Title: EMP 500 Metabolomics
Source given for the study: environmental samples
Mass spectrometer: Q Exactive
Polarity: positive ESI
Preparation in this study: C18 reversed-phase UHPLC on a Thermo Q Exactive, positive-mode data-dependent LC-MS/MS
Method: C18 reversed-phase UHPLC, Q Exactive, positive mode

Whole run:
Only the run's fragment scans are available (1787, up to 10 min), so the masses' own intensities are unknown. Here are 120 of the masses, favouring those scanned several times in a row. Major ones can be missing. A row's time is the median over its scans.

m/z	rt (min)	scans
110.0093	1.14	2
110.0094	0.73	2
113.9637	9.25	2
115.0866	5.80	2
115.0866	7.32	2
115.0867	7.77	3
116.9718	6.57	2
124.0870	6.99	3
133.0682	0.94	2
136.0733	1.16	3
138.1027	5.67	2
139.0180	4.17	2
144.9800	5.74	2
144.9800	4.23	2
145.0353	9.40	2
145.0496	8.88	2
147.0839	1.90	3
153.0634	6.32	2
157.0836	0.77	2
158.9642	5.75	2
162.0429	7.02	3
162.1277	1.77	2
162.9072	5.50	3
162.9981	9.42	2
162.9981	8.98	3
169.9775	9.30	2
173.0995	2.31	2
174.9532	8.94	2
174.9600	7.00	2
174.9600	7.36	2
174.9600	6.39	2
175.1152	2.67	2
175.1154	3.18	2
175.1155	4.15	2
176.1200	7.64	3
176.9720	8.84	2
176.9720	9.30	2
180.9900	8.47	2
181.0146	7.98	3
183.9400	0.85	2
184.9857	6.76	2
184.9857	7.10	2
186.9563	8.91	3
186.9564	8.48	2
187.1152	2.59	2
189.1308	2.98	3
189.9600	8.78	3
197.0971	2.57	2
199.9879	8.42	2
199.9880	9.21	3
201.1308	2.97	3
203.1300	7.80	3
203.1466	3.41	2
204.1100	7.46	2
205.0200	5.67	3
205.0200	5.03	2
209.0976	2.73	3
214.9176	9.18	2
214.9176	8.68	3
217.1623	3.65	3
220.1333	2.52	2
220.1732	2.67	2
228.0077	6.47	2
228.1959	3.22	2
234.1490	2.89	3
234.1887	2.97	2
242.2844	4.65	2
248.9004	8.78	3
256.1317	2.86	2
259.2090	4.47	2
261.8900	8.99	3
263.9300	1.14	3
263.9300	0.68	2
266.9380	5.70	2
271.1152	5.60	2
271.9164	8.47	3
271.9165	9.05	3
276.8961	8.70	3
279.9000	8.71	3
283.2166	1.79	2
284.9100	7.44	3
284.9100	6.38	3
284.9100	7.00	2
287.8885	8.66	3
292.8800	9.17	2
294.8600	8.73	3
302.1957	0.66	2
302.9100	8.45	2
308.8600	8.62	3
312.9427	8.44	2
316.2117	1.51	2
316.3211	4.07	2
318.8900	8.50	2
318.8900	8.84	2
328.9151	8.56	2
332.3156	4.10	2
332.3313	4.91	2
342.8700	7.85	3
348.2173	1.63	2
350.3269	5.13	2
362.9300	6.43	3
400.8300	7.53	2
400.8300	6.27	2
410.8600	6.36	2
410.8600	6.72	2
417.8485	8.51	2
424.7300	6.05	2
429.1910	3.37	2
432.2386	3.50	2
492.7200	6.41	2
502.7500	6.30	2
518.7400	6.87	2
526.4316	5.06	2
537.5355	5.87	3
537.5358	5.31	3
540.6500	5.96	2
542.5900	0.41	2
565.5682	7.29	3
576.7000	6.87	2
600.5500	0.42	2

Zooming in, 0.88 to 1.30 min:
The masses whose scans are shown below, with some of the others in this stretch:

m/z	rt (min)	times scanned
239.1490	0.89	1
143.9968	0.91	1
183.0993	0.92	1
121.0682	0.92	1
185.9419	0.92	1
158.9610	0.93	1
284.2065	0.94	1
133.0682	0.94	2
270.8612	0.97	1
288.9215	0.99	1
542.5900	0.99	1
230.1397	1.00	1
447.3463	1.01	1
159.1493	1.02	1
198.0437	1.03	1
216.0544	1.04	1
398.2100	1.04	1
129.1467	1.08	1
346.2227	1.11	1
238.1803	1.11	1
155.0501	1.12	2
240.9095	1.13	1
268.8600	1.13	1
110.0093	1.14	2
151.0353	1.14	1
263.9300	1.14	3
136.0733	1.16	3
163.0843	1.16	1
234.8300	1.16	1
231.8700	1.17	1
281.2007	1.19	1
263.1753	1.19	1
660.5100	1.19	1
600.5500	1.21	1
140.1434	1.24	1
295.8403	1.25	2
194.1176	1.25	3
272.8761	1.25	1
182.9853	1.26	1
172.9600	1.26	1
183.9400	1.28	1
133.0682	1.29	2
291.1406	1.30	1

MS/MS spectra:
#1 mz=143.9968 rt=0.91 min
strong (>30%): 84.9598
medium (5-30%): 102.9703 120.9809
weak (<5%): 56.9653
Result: Likely inorganic or metal-containing ion.

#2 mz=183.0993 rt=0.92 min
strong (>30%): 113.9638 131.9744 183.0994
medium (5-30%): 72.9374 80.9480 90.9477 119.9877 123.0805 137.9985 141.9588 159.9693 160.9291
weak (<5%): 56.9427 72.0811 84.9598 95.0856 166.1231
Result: Likely inorganic or metal-containing ion.

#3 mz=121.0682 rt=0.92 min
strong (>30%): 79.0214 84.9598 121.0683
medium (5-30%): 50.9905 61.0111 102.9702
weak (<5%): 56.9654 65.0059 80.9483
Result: Likely formula C5H12OS ([M+H]+, ion C5H13OS+).
Peak formulas, by exact mass: m/z 50.9905 H3OS+ (loss of C5H10) | m/z 61.0111 C2H5S+ (loss of C3H8O) | m/z 65.0059 CH5OS+ (loss of C4H8) | m/z 79.0214 C2H7OS+ (loss of C3H6) | m/z 121.0683 C5H13OS+ (precursor)

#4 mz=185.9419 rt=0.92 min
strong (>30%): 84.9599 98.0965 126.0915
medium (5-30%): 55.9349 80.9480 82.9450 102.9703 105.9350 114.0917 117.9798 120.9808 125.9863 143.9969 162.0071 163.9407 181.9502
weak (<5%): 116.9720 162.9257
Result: Likely inorganic or metal-containing ion.

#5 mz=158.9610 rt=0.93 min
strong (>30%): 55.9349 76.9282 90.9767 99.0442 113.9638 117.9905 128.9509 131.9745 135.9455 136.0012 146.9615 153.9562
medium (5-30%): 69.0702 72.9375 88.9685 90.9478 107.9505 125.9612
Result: Likely inorganic or metal-containing ion.

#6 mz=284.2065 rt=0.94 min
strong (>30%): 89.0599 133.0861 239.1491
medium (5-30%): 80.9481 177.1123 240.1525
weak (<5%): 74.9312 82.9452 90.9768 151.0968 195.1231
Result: Likely formula C12H26O6 ([M+NH4]+, ion C12H30NO6+).
Peak formulas, by exact mass: m/z 89.0599 C4H9O2+ | m/z 133.0861 C6H13O3+ | m/z 151.0968 C6H15O4+ (loss of C6H15NO2) | m/z 195.1231 C8H19O5+ (loss of C4H11NO) | m/z 239.1491 C10H23O6+ (loss of C2H7N)
Possible structures for C12H26O6 [M+NH4]+ (probability): 28% 3,6,9,12,15-Pentaoxaheptadecan-1-ol, CCOCCOCCOCCOCCOCCO | 72% none of these

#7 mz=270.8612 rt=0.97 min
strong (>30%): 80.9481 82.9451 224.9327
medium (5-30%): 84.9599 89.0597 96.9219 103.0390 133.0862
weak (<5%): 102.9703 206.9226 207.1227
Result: Unknown.

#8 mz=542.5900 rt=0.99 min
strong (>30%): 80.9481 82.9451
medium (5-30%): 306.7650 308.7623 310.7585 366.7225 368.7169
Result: Likely inorganic or metal-containing ion.

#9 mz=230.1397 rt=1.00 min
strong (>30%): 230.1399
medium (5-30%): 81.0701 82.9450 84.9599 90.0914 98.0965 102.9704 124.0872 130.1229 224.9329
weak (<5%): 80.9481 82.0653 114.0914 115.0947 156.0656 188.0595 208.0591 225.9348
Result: The ion is C11H20NO4+. A better scan would help confirm this.
Peak formulas, by exact mass: m/z 81.0701 C6H9+ (loss of C5H11NO4) | m/z 82.0653 C5H8N+ (loss of C6H12O4) | m/z 90.0914 C4H12NO+ (loss of C7H8O3) | m/z 98.0965 C6H12N+ (loss of C5H8O4) | m/z 114.0914 C6H12NO+ (loss of C5H8O3) | m/z 130.1229 C7H16NO+ (loss of C4H4O3) | m/z 156.0656 C7H10NO3+ (loss of C4H10O) | m/z 230.1399 C11H20NO4+ (precursor)

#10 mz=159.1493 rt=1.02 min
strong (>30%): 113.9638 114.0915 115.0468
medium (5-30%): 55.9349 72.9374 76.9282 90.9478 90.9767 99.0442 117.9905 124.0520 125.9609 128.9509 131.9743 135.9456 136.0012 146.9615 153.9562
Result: Likely formula C8H18N2O ([M+H]+, ion C8H19N2O+). Much of the strong signal is not assigned to this ion.

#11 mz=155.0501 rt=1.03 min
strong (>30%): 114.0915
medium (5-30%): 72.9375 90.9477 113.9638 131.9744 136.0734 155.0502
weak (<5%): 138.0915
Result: The ion is C6H12NaOS+. This ion alone may not settle the call. Much of the strong signal is not assigned to this ion.

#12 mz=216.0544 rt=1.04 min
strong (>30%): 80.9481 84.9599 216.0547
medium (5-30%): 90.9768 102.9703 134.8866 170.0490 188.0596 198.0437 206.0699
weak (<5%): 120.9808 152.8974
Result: Probably not a sample metabolite as such: calcium adduct ion, CaC7H14NO4+. A better scan would help confirm this.

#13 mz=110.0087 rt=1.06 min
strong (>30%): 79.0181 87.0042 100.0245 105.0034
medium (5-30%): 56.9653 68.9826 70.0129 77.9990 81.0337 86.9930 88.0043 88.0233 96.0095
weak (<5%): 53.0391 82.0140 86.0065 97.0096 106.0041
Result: Probably not a sample metabolite as such: magnesium adduct ion, MgC3H4NO2+.

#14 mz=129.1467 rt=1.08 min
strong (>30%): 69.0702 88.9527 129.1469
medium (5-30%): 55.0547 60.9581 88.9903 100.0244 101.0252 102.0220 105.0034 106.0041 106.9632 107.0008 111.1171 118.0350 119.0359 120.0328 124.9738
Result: No annotation.

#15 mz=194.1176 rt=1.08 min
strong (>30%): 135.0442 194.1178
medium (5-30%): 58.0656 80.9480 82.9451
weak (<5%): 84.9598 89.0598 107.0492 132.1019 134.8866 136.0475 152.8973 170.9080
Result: Likely formula C11H15NO2 ([M+H]+, ion C11H16NO2+). A better scan would help confirm this.
Peak formulas, by exact mass: m/z 58.0656 C3H8N+ (loss of C8H8O2) | m/z 107.0492 C7H7O+ (loss of C4H9NO) | m/z 135.0442 C8H7O2+ (loss of C3H9N) | m/z 194.1178 C11H16NO2+ (precursor)

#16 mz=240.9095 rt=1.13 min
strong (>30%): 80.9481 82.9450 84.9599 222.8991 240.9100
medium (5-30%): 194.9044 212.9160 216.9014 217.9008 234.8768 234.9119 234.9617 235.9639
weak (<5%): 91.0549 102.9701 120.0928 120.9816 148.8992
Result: Likely inorganic or metal-containing ion.

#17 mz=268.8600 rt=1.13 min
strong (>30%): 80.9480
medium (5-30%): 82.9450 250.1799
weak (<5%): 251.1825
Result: Likely inorganic or metal-containing ion.

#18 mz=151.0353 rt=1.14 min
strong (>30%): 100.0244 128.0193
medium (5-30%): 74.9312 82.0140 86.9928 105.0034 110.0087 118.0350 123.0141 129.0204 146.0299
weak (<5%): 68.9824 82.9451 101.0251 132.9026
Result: Probably not a sample metabolite as such: magnesium adduct ion, MgC5H7N2O2+.

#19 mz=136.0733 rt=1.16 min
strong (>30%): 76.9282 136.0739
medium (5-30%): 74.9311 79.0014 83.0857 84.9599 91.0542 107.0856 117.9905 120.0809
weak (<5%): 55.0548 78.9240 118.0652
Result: The ion is C6H11NNaO+. This ion alone may not settle the call.

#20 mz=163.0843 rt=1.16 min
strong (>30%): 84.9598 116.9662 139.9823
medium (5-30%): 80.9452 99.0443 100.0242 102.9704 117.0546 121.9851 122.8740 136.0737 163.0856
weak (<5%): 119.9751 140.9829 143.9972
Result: Low-mass fragments fit 117.0546 C5H9O3+.

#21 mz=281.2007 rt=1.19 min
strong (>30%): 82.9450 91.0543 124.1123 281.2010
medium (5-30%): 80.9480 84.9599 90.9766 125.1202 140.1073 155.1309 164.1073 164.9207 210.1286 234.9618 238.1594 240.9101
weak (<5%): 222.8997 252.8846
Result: Likely formula C19H24N2 ([M+H]+, ion C19H25N2+).
Peak formulas, by exact mass: m/z 91.0543 C7H7+ (loss of C12H18N2) | m/z 124.1123 C8H14N+ (loss of C11H11N) | m/z 210.1286 C15H16N+ (loss of C4H9N) | m/z 238.1594 C17H20N+ (loss of C2H5N) | m/z 281.2010 C19H25N2+ (precursor)
Possible structures for C19H24N2 [M+H]+ (probability): 31% Histapyrrodine, c1ccc(CN(CCN2CCCC2)c2ccccc2)cc1 | 4% 1,2-dehydroaspidospermidine, CCC12CCCN3CCC4(C(=Nc5ccccc54)CC1)C32 | 65% none of these

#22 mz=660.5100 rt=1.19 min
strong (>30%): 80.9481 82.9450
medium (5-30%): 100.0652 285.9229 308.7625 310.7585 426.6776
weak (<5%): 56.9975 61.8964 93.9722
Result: Likely inorganic or metal-containing ion.

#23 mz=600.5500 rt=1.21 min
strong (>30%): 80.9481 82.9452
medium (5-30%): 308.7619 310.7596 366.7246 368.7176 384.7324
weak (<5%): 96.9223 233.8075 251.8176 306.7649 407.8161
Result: Likely inorganic or metal-containing ion.

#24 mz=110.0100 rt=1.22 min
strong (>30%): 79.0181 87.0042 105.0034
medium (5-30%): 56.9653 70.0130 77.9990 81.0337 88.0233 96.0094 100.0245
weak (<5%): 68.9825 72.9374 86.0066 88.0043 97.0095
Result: Probably not a sample metabolite as such: magnesium adduct ion, MgC3H4NO2+.

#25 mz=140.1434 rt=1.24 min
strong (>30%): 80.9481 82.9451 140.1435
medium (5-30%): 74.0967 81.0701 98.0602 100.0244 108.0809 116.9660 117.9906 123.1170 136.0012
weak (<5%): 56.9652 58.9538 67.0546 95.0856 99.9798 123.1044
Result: Best ion formula, uncertain: C9H18N+. Much of the strong signal is not assigned to this ion.

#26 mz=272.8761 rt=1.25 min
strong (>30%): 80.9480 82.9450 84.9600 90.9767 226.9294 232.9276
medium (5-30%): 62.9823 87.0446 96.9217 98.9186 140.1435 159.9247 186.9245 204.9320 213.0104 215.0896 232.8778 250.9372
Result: Likely inorganic or metal-containing ion.

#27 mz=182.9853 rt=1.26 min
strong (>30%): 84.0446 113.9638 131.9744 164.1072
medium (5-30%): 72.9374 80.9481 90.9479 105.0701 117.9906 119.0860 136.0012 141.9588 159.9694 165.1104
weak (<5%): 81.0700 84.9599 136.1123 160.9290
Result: Likely inorganic or metal-containing ion. A better scan would help confirm this.

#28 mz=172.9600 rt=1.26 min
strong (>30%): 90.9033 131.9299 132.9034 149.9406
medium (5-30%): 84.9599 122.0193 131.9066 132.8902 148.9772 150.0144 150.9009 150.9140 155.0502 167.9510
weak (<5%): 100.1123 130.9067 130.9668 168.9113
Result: Likely inorganic or metal-containing ion.

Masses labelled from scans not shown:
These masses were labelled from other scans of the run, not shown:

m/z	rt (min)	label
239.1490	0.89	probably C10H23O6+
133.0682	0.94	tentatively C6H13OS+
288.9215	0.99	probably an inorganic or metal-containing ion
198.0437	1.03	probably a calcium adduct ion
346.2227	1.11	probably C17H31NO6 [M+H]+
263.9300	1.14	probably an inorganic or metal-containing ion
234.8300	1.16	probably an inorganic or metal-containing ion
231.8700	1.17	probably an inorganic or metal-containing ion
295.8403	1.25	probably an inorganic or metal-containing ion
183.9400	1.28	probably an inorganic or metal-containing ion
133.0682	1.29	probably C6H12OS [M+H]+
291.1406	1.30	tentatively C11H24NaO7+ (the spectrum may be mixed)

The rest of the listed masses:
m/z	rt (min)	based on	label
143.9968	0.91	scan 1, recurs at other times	probably an inorganic or metal-containing ion (perhaps background, or a peak's tail)
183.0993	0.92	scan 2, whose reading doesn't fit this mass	unlabelled
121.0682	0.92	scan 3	probably C5H12OS [M+H]+
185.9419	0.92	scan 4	probably an inorganic or metal-containing ion
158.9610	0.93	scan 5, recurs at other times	probably an inorganic or metal-containing ion (perhaps background, or a peak's tail)
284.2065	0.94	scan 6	probably C12H26O6 [M+NH4]+
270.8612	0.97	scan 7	unlabelled
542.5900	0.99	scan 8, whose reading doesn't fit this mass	unlabelled
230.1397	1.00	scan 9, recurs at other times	probably C11H20NO4+ (perhaps background, or a peak's tail)
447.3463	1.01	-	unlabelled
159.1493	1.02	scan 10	probably C8H18N2O [M+H]+ (the spectrum may be mixed)
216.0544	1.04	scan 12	probably a calcium adduct ion
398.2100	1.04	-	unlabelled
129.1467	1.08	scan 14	unlabelled
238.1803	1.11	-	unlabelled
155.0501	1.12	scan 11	probably C6H12NaOS+ (the spectrum may be mixed)
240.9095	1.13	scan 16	probably an inorganic or metal-containing ion
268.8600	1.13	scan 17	probably an inorganic or metal-containing ion
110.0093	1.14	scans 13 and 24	probably a magnesium adduct ion
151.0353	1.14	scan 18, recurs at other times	probably a magnesium adduct ion (perhaps background, or a peak's tail)
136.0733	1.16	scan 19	probably C6H11NNaO+
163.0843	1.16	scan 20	unlabelled
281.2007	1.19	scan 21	probably C19H24N2 [M+H]+
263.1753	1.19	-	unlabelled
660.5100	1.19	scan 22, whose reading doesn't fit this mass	unlabelled
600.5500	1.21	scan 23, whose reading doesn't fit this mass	unlabelled
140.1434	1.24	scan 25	tentatively C9H18N+ (the spectrum may be mixed)
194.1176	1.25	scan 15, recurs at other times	probably C11H15NO2 [M+H]+ (perhaps background, or a peak's tail)
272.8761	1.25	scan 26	probably an inorganic or metal-containing ion
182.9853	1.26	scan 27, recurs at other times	probably an inorganic or metal-containing ion (perhaps background, or a peak's tail)
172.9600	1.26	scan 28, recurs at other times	probably an inorganic or metal-containing ion (perhaps background, or a peak's tail)